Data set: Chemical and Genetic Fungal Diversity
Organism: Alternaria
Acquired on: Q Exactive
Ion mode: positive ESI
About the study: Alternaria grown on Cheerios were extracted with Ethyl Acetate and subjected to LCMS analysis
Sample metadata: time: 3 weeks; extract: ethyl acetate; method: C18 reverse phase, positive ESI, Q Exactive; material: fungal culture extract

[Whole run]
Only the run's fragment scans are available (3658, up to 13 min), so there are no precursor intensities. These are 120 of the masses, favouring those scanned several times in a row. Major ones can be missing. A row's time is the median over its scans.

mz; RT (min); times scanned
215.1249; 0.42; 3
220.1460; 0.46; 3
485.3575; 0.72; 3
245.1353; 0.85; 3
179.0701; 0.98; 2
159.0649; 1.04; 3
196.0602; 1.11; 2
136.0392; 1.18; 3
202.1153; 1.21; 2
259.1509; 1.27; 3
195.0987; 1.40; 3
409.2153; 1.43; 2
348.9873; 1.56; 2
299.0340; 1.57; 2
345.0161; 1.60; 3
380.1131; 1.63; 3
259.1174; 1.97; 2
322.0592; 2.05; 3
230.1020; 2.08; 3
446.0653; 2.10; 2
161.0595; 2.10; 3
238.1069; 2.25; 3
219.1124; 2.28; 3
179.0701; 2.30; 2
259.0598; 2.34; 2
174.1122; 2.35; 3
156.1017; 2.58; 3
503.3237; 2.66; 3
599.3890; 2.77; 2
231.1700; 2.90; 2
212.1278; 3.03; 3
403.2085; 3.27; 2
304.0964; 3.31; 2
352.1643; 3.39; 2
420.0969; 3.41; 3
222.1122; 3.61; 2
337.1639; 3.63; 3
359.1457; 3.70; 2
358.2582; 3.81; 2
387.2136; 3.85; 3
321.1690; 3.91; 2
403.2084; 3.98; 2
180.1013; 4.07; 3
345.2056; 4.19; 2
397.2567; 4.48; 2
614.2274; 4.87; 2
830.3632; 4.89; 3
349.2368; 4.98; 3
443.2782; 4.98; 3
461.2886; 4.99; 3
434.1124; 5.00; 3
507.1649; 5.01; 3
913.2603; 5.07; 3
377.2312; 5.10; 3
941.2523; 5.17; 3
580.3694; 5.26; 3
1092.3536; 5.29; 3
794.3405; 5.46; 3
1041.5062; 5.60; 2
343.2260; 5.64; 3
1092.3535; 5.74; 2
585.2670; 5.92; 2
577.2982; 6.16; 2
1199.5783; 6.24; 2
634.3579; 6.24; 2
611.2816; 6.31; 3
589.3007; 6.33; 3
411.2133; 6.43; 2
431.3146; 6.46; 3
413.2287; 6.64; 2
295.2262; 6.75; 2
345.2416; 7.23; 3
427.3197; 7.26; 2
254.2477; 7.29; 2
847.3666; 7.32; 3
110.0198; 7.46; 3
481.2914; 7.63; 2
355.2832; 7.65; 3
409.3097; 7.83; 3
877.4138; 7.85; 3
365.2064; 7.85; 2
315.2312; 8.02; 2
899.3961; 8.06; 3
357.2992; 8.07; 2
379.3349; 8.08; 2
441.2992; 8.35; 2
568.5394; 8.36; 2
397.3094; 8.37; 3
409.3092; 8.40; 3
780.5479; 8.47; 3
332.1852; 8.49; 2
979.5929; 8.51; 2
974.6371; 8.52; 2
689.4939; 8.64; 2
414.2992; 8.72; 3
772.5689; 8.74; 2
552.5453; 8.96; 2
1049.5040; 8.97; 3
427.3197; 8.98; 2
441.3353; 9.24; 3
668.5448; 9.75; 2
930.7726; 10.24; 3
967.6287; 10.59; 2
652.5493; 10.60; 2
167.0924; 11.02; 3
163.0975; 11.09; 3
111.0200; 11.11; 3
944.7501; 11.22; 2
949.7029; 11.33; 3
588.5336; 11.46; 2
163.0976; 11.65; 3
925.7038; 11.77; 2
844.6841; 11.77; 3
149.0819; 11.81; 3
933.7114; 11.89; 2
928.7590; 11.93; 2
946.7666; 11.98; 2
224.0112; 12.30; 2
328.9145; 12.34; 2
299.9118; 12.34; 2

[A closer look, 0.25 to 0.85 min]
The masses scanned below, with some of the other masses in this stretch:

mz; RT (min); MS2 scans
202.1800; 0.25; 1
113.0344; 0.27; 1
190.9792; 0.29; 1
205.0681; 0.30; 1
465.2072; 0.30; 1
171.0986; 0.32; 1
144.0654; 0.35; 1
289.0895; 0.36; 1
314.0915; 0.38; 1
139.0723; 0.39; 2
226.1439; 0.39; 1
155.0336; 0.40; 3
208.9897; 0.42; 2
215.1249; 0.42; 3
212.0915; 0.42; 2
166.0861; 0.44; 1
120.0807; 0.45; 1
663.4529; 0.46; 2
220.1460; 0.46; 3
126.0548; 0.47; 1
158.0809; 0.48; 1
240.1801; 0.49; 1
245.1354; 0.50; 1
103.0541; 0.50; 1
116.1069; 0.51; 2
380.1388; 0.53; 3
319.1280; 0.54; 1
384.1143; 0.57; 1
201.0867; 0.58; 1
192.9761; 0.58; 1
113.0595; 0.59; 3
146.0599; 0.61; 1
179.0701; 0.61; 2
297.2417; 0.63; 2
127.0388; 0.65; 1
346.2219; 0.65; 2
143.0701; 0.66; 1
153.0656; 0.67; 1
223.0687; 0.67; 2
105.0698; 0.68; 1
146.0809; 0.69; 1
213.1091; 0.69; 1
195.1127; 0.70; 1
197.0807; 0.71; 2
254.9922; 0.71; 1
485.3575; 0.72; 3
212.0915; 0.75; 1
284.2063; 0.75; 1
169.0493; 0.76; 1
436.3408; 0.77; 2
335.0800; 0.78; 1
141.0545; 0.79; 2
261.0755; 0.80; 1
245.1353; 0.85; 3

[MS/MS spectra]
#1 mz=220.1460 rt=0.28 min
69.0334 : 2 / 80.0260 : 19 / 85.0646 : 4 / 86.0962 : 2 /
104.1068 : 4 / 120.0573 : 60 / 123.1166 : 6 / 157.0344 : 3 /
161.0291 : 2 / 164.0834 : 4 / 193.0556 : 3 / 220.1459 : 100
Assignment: Likely formula C11H22ClNO ([M+H]+, ion C11H23ClNO+). Confidence 0.74.
Peaks: 80.0260 = C2H7ClN+ loss of C9H16O; 85.0646 = C5H9O+ loss of C6H14ClN; 104.1068 = C5H14NO+ loss of C6H9Cl; 120.0573 = C5H11ClN+ loss of C6H12O; 123.1166 = C9H15+; 164.0834 = C7H15ClNO+ loss of C4H8; 220.1459 = C11H23ClNO+ precursor
Ranked candidates for C11H22ClNO [M+H]+: CC1(C)CC(O)CC(C)(C)N1CCCl (in silico), p=0.16; something else, p=0.84

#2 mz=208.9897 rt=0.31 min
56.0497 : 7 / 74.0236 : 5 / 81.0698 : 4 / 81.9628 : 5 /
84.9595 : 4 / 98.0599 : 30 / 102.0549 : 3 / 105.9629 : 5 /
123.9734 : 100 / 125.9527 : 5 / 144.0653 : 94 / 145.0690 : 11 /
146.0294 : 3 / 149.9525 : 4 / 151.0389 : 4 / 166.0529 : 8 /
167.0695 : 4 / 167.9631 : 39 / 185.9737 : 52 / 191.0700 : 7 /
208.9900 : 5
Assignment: Reads as calcium adduct ion (CaC3H9N2O4S+). Confidence 0.58.

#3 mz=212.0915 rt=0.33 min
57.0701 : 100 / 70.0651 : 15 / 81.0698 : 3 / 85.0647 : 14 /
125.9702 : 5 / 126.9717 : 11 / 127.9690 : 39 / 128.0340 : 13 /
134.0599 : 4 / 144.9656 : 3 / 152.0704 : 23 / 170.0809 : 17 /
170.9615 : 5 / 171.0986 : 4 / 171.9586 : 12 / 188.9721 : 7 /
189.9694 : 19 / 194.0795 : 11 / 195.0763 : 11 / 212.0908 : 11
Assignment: Composition C10H14NO4+; not identified further. A better scan would help confirm this. Confidence 0.98.
Peaks: 57.0701 = C4H9+ loss of C6H5NO4; 70.0651 = C4H8N+ loss of C6H6O4; 85.0647 = C5H9O+ loss of C5H5NO3; 128.0340 = C5H6NO3+ loss of C5H8O; 152.0704 = C8H10NO2+ loss of C2H4O2; 170.0809 = C8H12NO3+ loss of C2H2O; 212.0908 = C10H14NO4+ precursor

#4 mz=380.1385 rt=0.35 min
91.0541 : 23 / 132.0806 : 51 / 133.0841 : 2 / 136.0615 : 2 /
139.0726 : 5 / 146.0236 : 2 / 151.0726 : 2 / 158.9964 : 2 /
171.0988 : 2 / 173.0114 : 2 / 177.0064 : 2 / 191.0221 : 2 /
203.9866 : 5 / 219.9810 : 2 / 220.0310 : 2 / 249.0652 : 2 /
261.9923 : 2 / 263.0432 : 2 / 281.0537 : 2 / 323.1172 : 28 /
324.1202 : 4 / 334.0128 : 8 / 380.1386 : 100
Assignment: Likely Benzomalvin B, CN1C(=O)c2ccccc2-n2c(nc3ccccc3c2=O)C1=Cc1ccccc1 (C24H17N3O2, [M+H]+). A better scan would help confirm this. Confidence 0.78.
Peaks: 91.0541 = C7H7+ benzyl/tropylium; 132.0806 = C9H10N+; 323.1172 = C22H15N2O+ loss of C2H3NO; 380.1386 = C24H18N3O2+ precursor
Ranked candidates for C24H17N3O2 [M+H]+: Benzomalvin B, CN1C(=O)c2ccccc2-n2c(nc3ccccc3c2=O)C1=Cc1ccccc1, p=0.78; something else, p=0.22

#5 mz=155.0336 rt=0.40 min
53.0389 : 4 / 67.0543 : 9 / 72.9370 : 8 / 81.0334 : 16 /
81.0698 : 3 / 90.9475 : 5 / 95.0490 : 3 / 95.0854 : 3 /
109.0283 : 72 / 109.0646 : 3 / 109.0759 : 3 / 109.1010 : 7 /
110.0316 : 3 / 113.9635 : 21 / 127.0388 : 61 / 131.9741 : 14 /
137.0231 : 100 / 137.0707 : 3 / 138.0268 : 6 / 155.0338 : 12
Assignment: Likely formula C7H6O4 ([M+H]+, ion C7H7O4+). Confidence 0.89.
Peaks: 53.0389 = C4H5+ loss of C3H2O4; 67.0543 = C5H7+ loss of C2O4; 81.0334 = C5H5O+ loss of C2H2O3; 109.0283 = C6H5O2+ loss of CH2O2; 127.0388 = C6H7O3+ loss of CO; 137.0231 = C7H5O3+ loss of H2O; 155.0338 = C7H7O4+ precursor

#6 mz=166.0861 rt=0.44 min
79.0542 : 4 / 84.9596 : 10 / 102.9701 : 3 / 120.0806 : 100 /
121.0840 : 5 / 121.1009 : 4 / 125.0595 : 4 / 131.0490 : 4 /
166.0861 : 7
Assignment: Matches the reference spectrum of Phenylalanine. Formula C9H11NO2, ion [M+H]+, structure NC(Cc1ccccc1)C(=O)O.
Peaks: 79.0542 = C6H7+ loss of C3H5NO2; 120.0806 = C8H10N+ loss of CH2O2; 131.0490 = C9H7O+ loss of H2O + NH3; 166.0861 = C9H12NO2+ precursor

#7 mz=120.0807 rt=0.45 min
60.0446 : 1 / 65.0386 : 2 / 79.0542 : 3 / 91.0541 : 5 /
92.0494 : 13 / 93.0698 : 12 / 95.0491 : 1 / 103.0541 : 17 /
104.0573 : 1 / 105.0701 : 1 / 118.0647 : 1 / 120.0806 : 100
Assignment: Composition C8H10N+; not identified further. Confidence 1.00.
Peaks: 65.0386 = C5H5+ loss of C3H5N; 79.0542 = C6H7+ loss of C2H3N; 91.0541 = C7H7+ loss of CH3N; 92.0494 = C6H6N+ loss of C2H4; 93.0698 = C7H9+ loss of HCN; 103.0541 = C8H7+ loss of NH3; 120.0806 = C8H10N+ precursor

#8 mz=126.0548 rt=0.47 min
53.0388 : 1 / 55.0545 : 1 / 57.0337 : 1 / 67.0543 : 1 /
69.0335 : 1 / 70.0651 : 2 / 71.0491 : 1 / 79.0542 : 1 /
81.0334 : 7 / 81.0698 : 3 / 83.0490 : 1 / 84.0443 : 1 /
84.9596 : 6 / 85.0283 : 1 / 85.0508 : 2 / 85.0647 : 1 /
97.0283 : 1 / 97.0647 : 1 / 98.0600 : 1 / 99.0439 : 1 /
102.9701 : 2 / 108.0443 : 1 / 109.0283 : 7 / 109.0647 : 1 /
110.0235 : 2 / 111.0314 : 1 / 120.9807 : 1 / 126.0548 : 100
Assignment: Composition C6H8NO2+; not identified further. Confidence 0.97.
Peaks: 53.0388 = C4H5+ loss of C2H3NO2; 55.0545 = C4H7+ loss of C2HNO2; 57.0337 = C3H5O+ loss of C3H3NO; 67.0543 = C5H7+ loss of CHNO2; 69.0335 = C4H5O+ loss of C2H3NO; 70.0651 = C4H8N+ loss of C2O2; 71.0491 = C4H7O+ loss of C2HNO; 81.0334 = C5H5O+ loss of CH3NO; 83.0490 = C5H7O+ loss of HNCO; 84.0443 = C4H6NO+ loss of C2H2O; 85.0283 = C4H5O2+ loss of C2H3N; 97.0283 = C5H5O2+ loss of CH3N; 98.0600 = C5H8NO+ loss of CO; 99.0439 = C5H7O2+ loss of HCN; 108.0443 = C6H6NO+ loss of H2O; 109.0283 = C6H5O2+ loss of NH3; 110.0235 = C5H4NO2+ loss of CH4; 126.0548 = C6H8NO2+ precursor

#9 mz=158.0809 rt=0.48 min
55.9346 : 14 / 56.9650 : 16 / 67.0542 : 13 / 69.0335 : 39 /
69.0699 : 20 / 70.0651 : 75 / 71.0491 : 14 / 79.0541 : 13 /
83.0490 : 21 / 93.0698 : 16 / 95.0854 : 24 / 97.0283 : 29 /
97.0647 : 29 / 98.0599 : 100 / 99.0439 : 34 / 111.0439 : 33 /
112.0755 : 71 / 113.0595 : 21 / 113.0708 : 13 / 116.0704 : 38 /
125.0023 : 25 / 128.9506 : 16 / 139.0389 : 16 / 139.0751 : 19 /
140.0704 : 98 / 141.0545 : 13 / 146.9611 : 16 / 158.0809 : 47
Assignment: Likely formula C7H11NO3 ([M+H]+, ion C7H12NO3+). Confidence 0.75.
Peaks: 67.0542 = C5H7+ loss of C2H5NO3; 69.0335 = C4H5O+ loss of C3H7NO2; 69.0699 = C5H9+ loss of C2H3NO3; 70.0651 = C4H8N+ loss of C3H4O3; 71.0491 = C4H7O+ loss of C3H5NO2; 79.0541 = C6H7+ loss of CH5NO3; 83.0490 = C5H7O+ loss of C2H5NO2; 97.0283 = C5H5O2+ loss of C2H7NO; 97.0647 = C6H9O+ loss of CH3NO2; 98.0599 = C5H8NO+ loss of C2H4O2; 99.0439 = C5H7O2+ loss of C2H5NO; 111.0439 = C6H7O2+ loss of CH5NO; 112.0755 = C6H10NO+ loss of CH2O2; 113.0595 = C6H9O2+ loss of CH3NO; 116.0704 = C5H10NO2+ loss of C2H2O; 140.0704 = C7H10NO2+ loss of H2O; 141.0545 = C7H9O3+ loss of NH3; 158.0809 = C7H12NO3+ precursor
Ranked candidates for C7H11NO3 [M+H]+: N-acetylproline, CC(=O)N1CCCC1C(=O)O, p=0.06; 2-acetamidopent-2-enoic acid, CCC=C(NC(C)=O)C(=O)O, p=0.04; something else, p=0.90

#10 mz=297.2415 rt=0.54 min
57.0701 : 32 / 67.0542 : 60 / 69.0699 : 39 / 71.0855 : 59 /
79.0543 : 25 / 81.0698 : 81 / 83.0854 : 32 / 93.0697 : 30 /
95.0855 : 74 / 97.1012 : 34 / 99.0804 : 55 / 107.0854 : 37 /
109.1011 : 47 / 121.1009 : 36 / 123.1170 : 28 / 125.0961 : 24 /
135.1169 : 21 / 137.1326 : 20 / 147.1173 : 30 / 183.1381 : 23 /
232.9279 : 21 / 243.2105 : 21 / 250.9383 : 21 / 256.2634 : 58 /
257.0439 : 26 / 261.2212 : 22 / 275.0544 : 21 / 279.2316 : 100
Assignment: Composition C18H33O3+; not identified further. Confidence 1.00.
Peaks: 57.0701 = C4H9+; 67.0542 = C5H7+; 69.0699 = C5H9+; 71.0855 = C5H11+; 79.0543 = C6H7+; 81.0698 = C6H9+; 83.0854 = C6H11+; 93.0697 = C7H9+; 95.0855 = C7H11+; 97.1012 = C7H13+; 99.0804 = C6H11O+ loss of C12H22O2; 107.0854 = C8H11+ loss of C10H22O3; 109.1011 = C8H13+ loss of C10H20O3; 121.1009 = C9H13+ loss of C9H20O3; 123.1170 = C9H15+ loss of C9H18O3; 125.0961 = C8H13O+ loss of C10H20O2; 135.1169 = C10H15+ loss of C8H18O3; 137.1326 = C10H17+ loss of C8H16O3; 147.1173 = C11H15+; 183.1381 = C11H19O2+ loss of C7H14O; 243.2105 = C18H27+ loss of 3 H2O; 261.2212 = C18H29O+ loss of 2 H2O; 279.2316 = C18H31O2+ loss of H2O

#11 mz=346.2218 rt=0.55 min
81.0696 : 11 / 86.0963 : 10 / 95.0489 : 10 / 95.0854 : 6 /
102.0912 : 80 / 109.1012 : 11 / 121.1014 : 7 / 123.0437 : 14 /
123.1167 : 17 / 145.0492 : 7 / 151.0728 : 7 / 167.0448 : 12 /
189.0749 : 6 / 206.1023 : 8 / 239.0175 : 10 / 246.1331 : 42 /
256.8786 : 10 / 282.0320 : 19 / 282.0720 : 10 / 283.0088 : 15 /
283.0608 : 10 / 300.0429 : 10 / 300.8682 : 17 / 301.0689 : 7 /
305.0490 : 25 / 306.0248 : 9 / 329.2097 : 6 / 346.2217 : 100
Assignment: Likely formula C17H31NO6 ([M+H]+, ion C17H32NO6+). Confidence 0.91.
Peaks: 81.0696 = C6H9+; 86.0963 = C5H12N+; 95.0489 = C6H7O+; 95.0854 = C7H11+; 102.0912 = C5H12NO+; 109.1012 = C8H13+; 121.1014 = C9H13+; 123.0437 = C7H7O2+; 123.1167 = C9H15+; 145.0492 = C6H9O4+; 189.0749 = C8H13O5+ loss of C9H19NO; 206.1023 = C8H16NO5+ loss of C9H16O; 246.1331 = C11H20NO5+ loss of C6H12O; 346.2217 = C17H32NO6+ precursor
Ranked candidates for C17H31NO6 [M+H]+: CC1(C)CC(O)CC(C)(C)N1CCOC(=O)CCC(=O)OCCO (in silico), p=0.09; COC(=O)CC(OCCN1C(C)(C)CC(O)CC1(C)C)C(=O)OC, p=0.04; something else, p=0.87

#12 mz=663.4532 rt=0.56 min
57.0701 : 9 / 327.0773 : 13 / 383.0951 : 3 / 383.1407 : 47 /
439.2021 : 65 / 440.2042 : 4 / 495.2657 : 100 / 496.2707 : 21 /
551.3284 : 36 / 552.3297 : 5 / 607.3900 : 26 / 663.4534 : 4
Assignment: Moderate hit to Tris(2,4-di-tert-butylphenyl)phosphate, CC(C)(C)c1ccc(OP(=O)(Oc2ccc(C(C)(C)C)cc2C(C)(C)C)Oc2ccc(C(C)(C)C)cc2C(C)(C)C)c(C(C)(C)C)c1; C42H63O4P as [M+H]+. The formula is firmer than the structure.
Peaks: 327.0773 = C18H16O4P+; 383.1407 = C22H24O4P+; 439.2021 = C26H32O4P+; 495.2657 = C30H40O4P+ loss of C12H24; 551.3284 = C34H48O4P+ loss of C8H16; 607.3900 = C38H56O4P+ loss of C4H8; 663.4534 = C42H64O4P+ precursor

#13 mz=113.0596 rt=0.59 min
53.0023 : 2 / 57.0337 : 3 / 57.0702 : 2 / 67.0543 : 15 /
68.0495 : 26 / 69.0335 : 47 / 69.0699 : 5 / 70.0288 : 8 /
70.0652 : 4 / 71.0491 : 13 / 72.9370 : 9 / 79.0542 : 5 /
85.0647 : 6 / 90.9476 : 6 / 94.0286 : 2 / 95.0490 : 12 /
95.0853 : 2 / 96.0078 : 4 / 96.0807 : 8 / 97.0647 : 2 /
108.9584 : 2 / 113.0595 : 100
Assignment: Composition C6H9O2+; not identified further. Confidence 1.00.
Peaks: 57.0337 = C3H5O+ loss of C3H4O; 57.0702 = C4H9+ loss of C2O2; 67.0543 = C5H7+ loss of CH2O2; 69.0335 = C4H5O+ loss of C2H4O; 69.0699 = C5H9+ loss of CO2; 71.0491 = C4H7O+ loss of C2H2O; 85.0647 = C5H9O+ loss of CO; 95.0490 = C6H7O+ loss of H2O; 113.0595 = C6H9O2+ precursor
Ranked candidates for C6H10O3 [M+H-H2O]+: (Hydroxyethyl)methacrylate, C=C(C)C(=O)OCCO, p=0.14; something else, p=0.86

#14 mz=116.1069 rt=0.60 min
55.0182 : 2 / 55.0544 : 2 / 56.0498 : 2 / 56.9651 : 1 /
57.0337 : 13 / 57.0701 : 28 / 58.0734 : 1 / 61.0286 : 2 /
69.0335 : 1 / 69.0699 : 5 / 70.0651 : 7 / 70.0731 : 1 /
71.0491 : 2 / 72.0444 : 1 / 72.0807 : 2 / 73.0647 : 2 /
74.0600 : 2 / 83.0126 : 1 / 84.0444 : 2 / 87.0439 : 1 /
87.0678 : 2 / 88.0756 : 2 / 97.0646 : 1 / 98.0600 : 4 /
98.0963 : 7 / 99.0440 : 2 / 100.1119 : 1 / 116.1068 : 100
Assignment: Composition C6H14NO+; not identified further. Confidence 1.00.
Peaks: 55.0182 = C3H3O+; 55.0544 = C4H7+ loss of C2H7NO; 56.0498 = C3H6N+ loss of C3H8O; 57.0337 = C3H5O+ loss of C3H9N; 57.0701 = C4H9+ loss of C2H5NO; 69.0699 = C5H9+ loss of CH5NO; 70.0651 = C4H8N+ loss of C2H6O; 71.0491 = C4H7O+ loss of C2H7N; 72.0807 = C4H10N+ loss of C2H4O; 73.0647 = C4H9O+ loss of C2H5N; 74.0600 = C3H8NO+ loss of C3H6; 88.0756 = C4H10NO+ loss of C2H4; 98.0963 = C6H12N+ loss of H2O; 116.1068 = C6H14NO+ precursor

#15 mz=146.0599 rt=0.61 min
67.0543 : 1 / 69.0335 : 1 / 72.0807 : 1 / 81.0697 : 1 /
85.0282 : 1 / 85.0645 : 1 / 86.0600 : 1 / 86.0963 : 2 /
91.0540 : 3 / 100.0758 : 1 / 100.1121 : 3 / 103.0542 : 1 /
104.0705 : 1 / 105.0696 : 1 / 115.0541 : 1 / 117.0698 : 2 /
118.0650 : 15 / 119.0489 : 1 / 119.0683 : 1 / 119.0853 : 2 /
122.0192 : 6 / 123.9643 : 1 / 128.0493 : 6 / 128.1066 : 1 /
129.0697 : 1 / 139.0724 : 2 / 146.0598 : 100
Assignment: Composition C9H8NO+; not identified further. Confidence 1.00.
Peaks: 91.0540 = C7H7+ loss of C2HNO; 103.0542 = C8H7+ loss of HNCO; 118.0650 = C8H8N+ loss of CO; 119.0489 = C8H7O+ loss of HCN; 128.0493 = C9H6N+ loss of H2O; 146.0598 = C9H8NO+ precursor

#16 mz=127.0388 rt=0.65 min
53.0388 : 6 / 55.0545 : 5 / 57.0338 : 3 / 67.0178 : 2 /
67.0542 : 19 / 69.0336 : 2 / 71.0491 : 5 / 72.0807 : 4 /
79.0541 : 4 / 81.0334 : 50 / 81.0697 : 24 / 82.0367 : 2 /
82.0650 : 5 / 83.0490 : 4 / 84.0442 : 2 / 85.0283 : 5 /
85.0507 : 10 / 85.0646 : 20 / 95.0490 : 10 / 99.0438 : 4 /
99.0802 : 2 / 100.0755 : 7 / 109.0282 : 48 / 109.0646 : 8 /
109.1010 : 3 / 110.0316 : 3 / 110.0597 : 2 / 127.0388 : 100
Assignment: Composition C6H7O3+; not identified further. Confidence 1.00.
Peaks: 53.0388 = C4H5+ loss of C2H2O3; 55.0545 = C4H7+ loss of C2O3; 57.0338 = C3H5O+ loss of C3H2O2; 69.0336 = C4H5O+ loss of C2H2O2; 71.0491 = C4H7O+ loss of C2O2; 81.0334 = C5H5O+ loss of CH2O2; 83.0490 = C5H7O+ loss of CO2; 85.0283 = C4H5O2+ loss of C2H2O; 99.0438 = C5H7O2+ loss of CO; 109.0282 = C6H5O2+ loss of H2O; 127.0388 = C6H7O3+ precursor

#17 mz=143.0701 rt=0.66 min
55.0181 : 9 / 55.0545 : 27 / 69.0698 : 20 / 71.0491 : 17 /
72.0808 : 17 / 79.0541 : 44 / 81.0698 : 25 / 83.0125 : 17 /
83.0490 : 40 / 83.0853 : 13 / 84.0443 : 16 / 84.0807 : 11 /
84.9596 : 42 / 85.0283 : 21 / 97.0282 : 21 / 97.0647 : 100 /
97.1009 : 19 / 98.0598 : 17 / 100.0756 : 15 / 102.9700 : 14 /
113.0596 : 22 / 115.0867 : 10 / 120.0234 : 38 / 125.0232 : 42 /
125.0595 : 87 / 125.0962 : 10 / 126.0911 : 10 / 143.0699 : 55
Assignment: Formula only (level 4): ion C7H11O3+; adduct uncertain.
Peaks: 55.0181 = C3H3O+ loss of C4H8O2; 55.0545 = C4H7+ loss of C3H4O3; 69.0698 = C5H9+ loss of C2H2O3; 71.0491 = C4H7O+ loss of C3H4O2; 79.0541 = C6H7+ loss of CH2O2 + H2O; 81.0698 = C6H9+ loss of CH2O3; 83.0125 = C4H3O2+ loss of C3H8O; 83.0490 = C5H7O+ loss of C2H4O2; 85.0283 = C4H5O2+ loss of C3H6O; 97.0282 = C5H5O2+ loss of C2H6O; 97.0647 = C6H9O+ loss of CH2O2; 113.0596 = C6H9O2+ loss of CH2O; 125.0595 = C7H9O2+ loss of H2O; 143.0699 = C7H11O3+ precursor

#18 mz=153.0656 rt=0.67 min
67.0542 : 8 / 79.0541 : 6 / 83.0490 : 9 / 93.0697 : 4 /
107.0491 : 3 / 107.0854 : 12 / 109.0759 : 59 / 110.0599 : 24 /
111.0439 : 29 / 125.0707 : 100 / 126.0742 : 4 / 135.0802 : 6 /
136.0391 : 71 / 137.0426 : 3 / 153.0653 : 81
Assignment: Likely formula C7H8N2O2 ([M+H]+, ion C7H9N2O2+). Confidence 0.94.
Peaks: 67.0542 = C5H7+ loss of C2H2N2O2; 79.0541 = C6H7+ loss of CH2N2O2; 83.0490 = C5H7O+ loss of C2H2N2O; 109.0759 = C6H9N2+ loss of CO2; 110.0599 = C6H8NO+ loss of HNCO; 111.0439 = C6H7O2+ loss of CH2N2; 125.0707 = C6H9N2O+ loss of CO; 136.0391 = C7H6NO2+ loss of NH3; 153.0653 = C7H9N2O2+ precursor

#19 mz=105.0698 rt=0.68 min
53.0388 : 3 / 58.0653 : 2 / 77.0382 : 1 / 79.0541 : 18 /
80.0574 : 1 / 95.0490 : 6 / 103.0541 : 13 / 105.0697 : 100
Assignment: Composition C8H9+; not identified further. Confidence 1.00.
Peaks: 53.0388 = C4H5+ loss of C4H4; 79.0541 = C6H7+ loss of C2H2; 105.0697 = C8H9+ precursor

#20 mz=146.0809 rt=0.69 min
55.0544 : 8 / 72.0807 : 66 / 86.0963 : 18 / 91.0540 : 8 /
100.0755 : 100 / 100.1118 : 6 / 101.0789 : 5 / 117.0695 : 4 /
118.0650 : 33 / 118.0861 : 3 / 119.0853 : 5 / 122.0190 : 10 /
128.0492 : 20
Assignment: Likely formula C6H11NO3 ([M+H]+, ion C6H12NO3+). Confidence 0.97. Class: Carboxylic acids and derivatives.
Peaks: 55.0544 = C4H7+ loss of C2H5NO3; 72.0807 = C4H10N+ loss of C2H2O3; 100.0755 = C5H10NO+ loss of CH2O2
Ranked candidates for C6H11NO3 [M+H]+: 2-formamido-3-methylbutanoic acid, CC(C)C(NC=O)C(=O)O, p=0.48; something else, p=0.52

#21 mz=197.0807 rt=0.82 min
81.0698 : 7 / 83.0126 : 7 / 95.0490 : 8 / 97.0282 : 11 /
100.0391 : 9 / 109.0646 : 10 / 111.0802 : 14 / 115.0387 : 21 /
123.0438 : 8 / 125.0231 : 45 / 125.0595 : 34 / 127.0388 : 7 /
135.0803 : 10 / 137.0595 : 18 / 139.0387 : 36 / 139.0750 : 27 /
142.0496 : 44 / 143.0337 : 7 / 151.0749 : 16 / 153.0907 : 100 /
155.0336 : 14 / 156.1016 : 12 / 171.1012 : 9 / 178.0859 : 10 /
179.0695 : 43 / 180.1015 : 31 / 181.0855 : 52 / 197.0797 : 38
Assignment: Composition C10H13O4+; not identified further. Confidence 0.99.
Peaks: 81.0698 = C6H9+ loss of C4H4O4; 83.0126 = C4H3O2+ loss of C6H10O2; 95.0490 = C6H7O+ loss of C4H6O3; 97.0282 = C5H5O2+ loss of C5H8O2; 109.0646 = C7H9O+ loss of C3H4O3; 111.0802 = C7H11O+ loss of C3H2O3; 115.0387 = C5H7O3+ loss of C5H6O; 123.0438 = C7H7O2+ loss of C3H6O2; 125.0231 = C6H5O3+ loss of C4H8O; 125.0595 = C7H9O2+ loss of C3H4O2; 127.0388 = C6H7O3+ loss of C4H6O; 135.0803 = C9H11O+ loss of CH2O3; 137.0595 = C8H9O2+ loss of C2H4O2; 139.0387 = C7H7O3+ loss of C3H6O; 139.0750 = C8H11O2+ loss of C2H2O2; 143.0337 = C6H7O4+ loss of C4H6; 151.0749 = C9H11O2+ loss of CH2O2; 153.0907 = C9H13O2+ loss of CO2; 155.0336 = C7H7O4+ loss of C3H6; 179.0695 = C10H11O3+ loss of H2O; 197.0797 = C10H13O4+ precursor

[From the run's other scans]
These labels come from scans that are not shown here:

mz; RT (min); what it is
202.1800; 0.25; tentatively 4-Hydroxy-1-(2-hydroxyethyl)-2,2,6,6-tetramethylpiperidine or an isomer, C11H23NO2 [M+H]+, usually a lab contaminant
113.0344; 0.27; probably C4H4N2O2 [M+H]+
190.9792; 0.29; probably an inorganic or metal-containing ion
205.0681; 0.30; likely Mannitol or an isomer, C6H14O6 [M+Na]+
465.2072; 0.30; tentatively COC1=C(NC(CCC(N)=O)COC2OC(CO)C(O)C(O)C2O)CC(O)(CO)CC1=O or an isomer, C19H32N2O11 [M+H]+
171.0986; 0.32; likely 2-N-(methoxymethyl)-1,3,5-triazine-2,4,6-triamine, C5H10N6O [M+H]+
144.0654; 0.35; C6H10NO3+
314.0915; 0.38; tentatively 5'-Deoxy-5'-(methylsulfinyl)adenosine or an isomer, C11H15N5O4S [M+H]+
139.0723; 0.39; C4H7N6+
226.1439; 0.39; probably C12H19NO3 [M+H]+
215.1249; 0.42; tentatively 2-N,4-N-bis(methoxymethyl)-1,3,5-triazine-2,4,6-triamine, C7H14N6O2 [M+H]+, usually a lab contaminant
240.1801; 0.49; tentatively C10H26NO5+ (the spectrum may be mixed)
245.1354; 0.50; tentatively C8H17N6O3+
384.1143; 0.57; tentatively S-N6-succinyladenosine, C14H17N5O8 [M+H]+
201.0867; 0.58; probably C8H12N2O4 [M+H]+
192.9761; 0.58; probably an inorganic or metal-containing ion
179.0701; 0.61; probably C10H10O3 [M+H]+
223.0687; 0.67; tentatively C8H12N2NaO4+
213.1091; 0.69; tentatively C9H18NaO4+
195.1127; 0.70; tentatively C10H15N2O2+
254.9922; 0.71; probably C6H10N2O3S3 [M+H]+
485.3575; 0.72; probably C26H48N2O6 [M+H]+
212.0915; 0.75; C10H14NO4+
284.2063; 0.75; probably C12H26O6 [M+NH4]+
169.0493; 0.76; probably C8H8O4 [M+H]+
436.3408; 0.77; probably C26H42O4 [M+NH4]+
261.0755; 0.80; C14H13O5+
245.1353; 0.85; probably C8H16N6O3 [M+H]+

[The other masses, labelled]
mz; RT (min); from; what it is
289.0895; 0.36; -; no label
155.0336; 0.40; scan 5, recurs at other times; probably C7H6O4 [M+H]+ (perhaps background, or a peak's tail)
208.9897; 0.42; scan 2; probably a calcium adduct ion
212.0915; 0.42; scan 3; probably C10H14NO4+
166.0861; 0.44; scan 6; putatively Phenylalanine, C9H11NO2 [M+H]+
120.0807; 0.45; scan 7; C8H10N+
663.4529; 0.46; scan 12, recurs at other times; tentatively Tris(2,4-di-tert-butylphenyl)phosphate or an isomer, C42H63O4P [M+H]+, usually a lab contaminant (perhaps background, or a peak's tail)
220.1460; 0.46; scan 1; probably C11H22ClNO [M+H]+
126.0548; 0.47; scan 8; C6H8NO2+
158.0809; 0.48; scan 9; probably C7H11NO3 [M+H]+
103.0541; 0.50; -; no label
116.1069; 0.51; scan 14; C6H14NO+
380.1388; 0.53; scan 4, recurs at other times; likely Benzomalvin B, C24H17N3O2 [M+H]+ (perhaps background, or a peak's tail)
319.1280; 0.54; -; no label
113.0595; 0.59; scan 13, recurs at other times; C6H9O2+ (perhaps background, or a peak's tail)
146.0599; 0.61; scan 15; C9H8NO+
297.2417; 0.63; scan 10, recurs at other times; C18H33O3+ (perhaps background, or a peak's tail)
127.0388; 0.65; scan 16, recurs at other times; C6H7O3+ (perhaps background, or a peak's tail)
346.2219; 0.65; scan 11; probably C17H31NO6 [M+H]+
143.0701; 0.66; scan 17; C7H11O3+
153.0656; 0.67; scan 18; probably C7H8N2O2 [M+H]+
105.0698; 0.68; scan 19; C8H9+
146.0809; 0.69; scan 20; probably C6H11NO3 [M+H]+
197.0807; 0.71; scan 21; C10H13O4+
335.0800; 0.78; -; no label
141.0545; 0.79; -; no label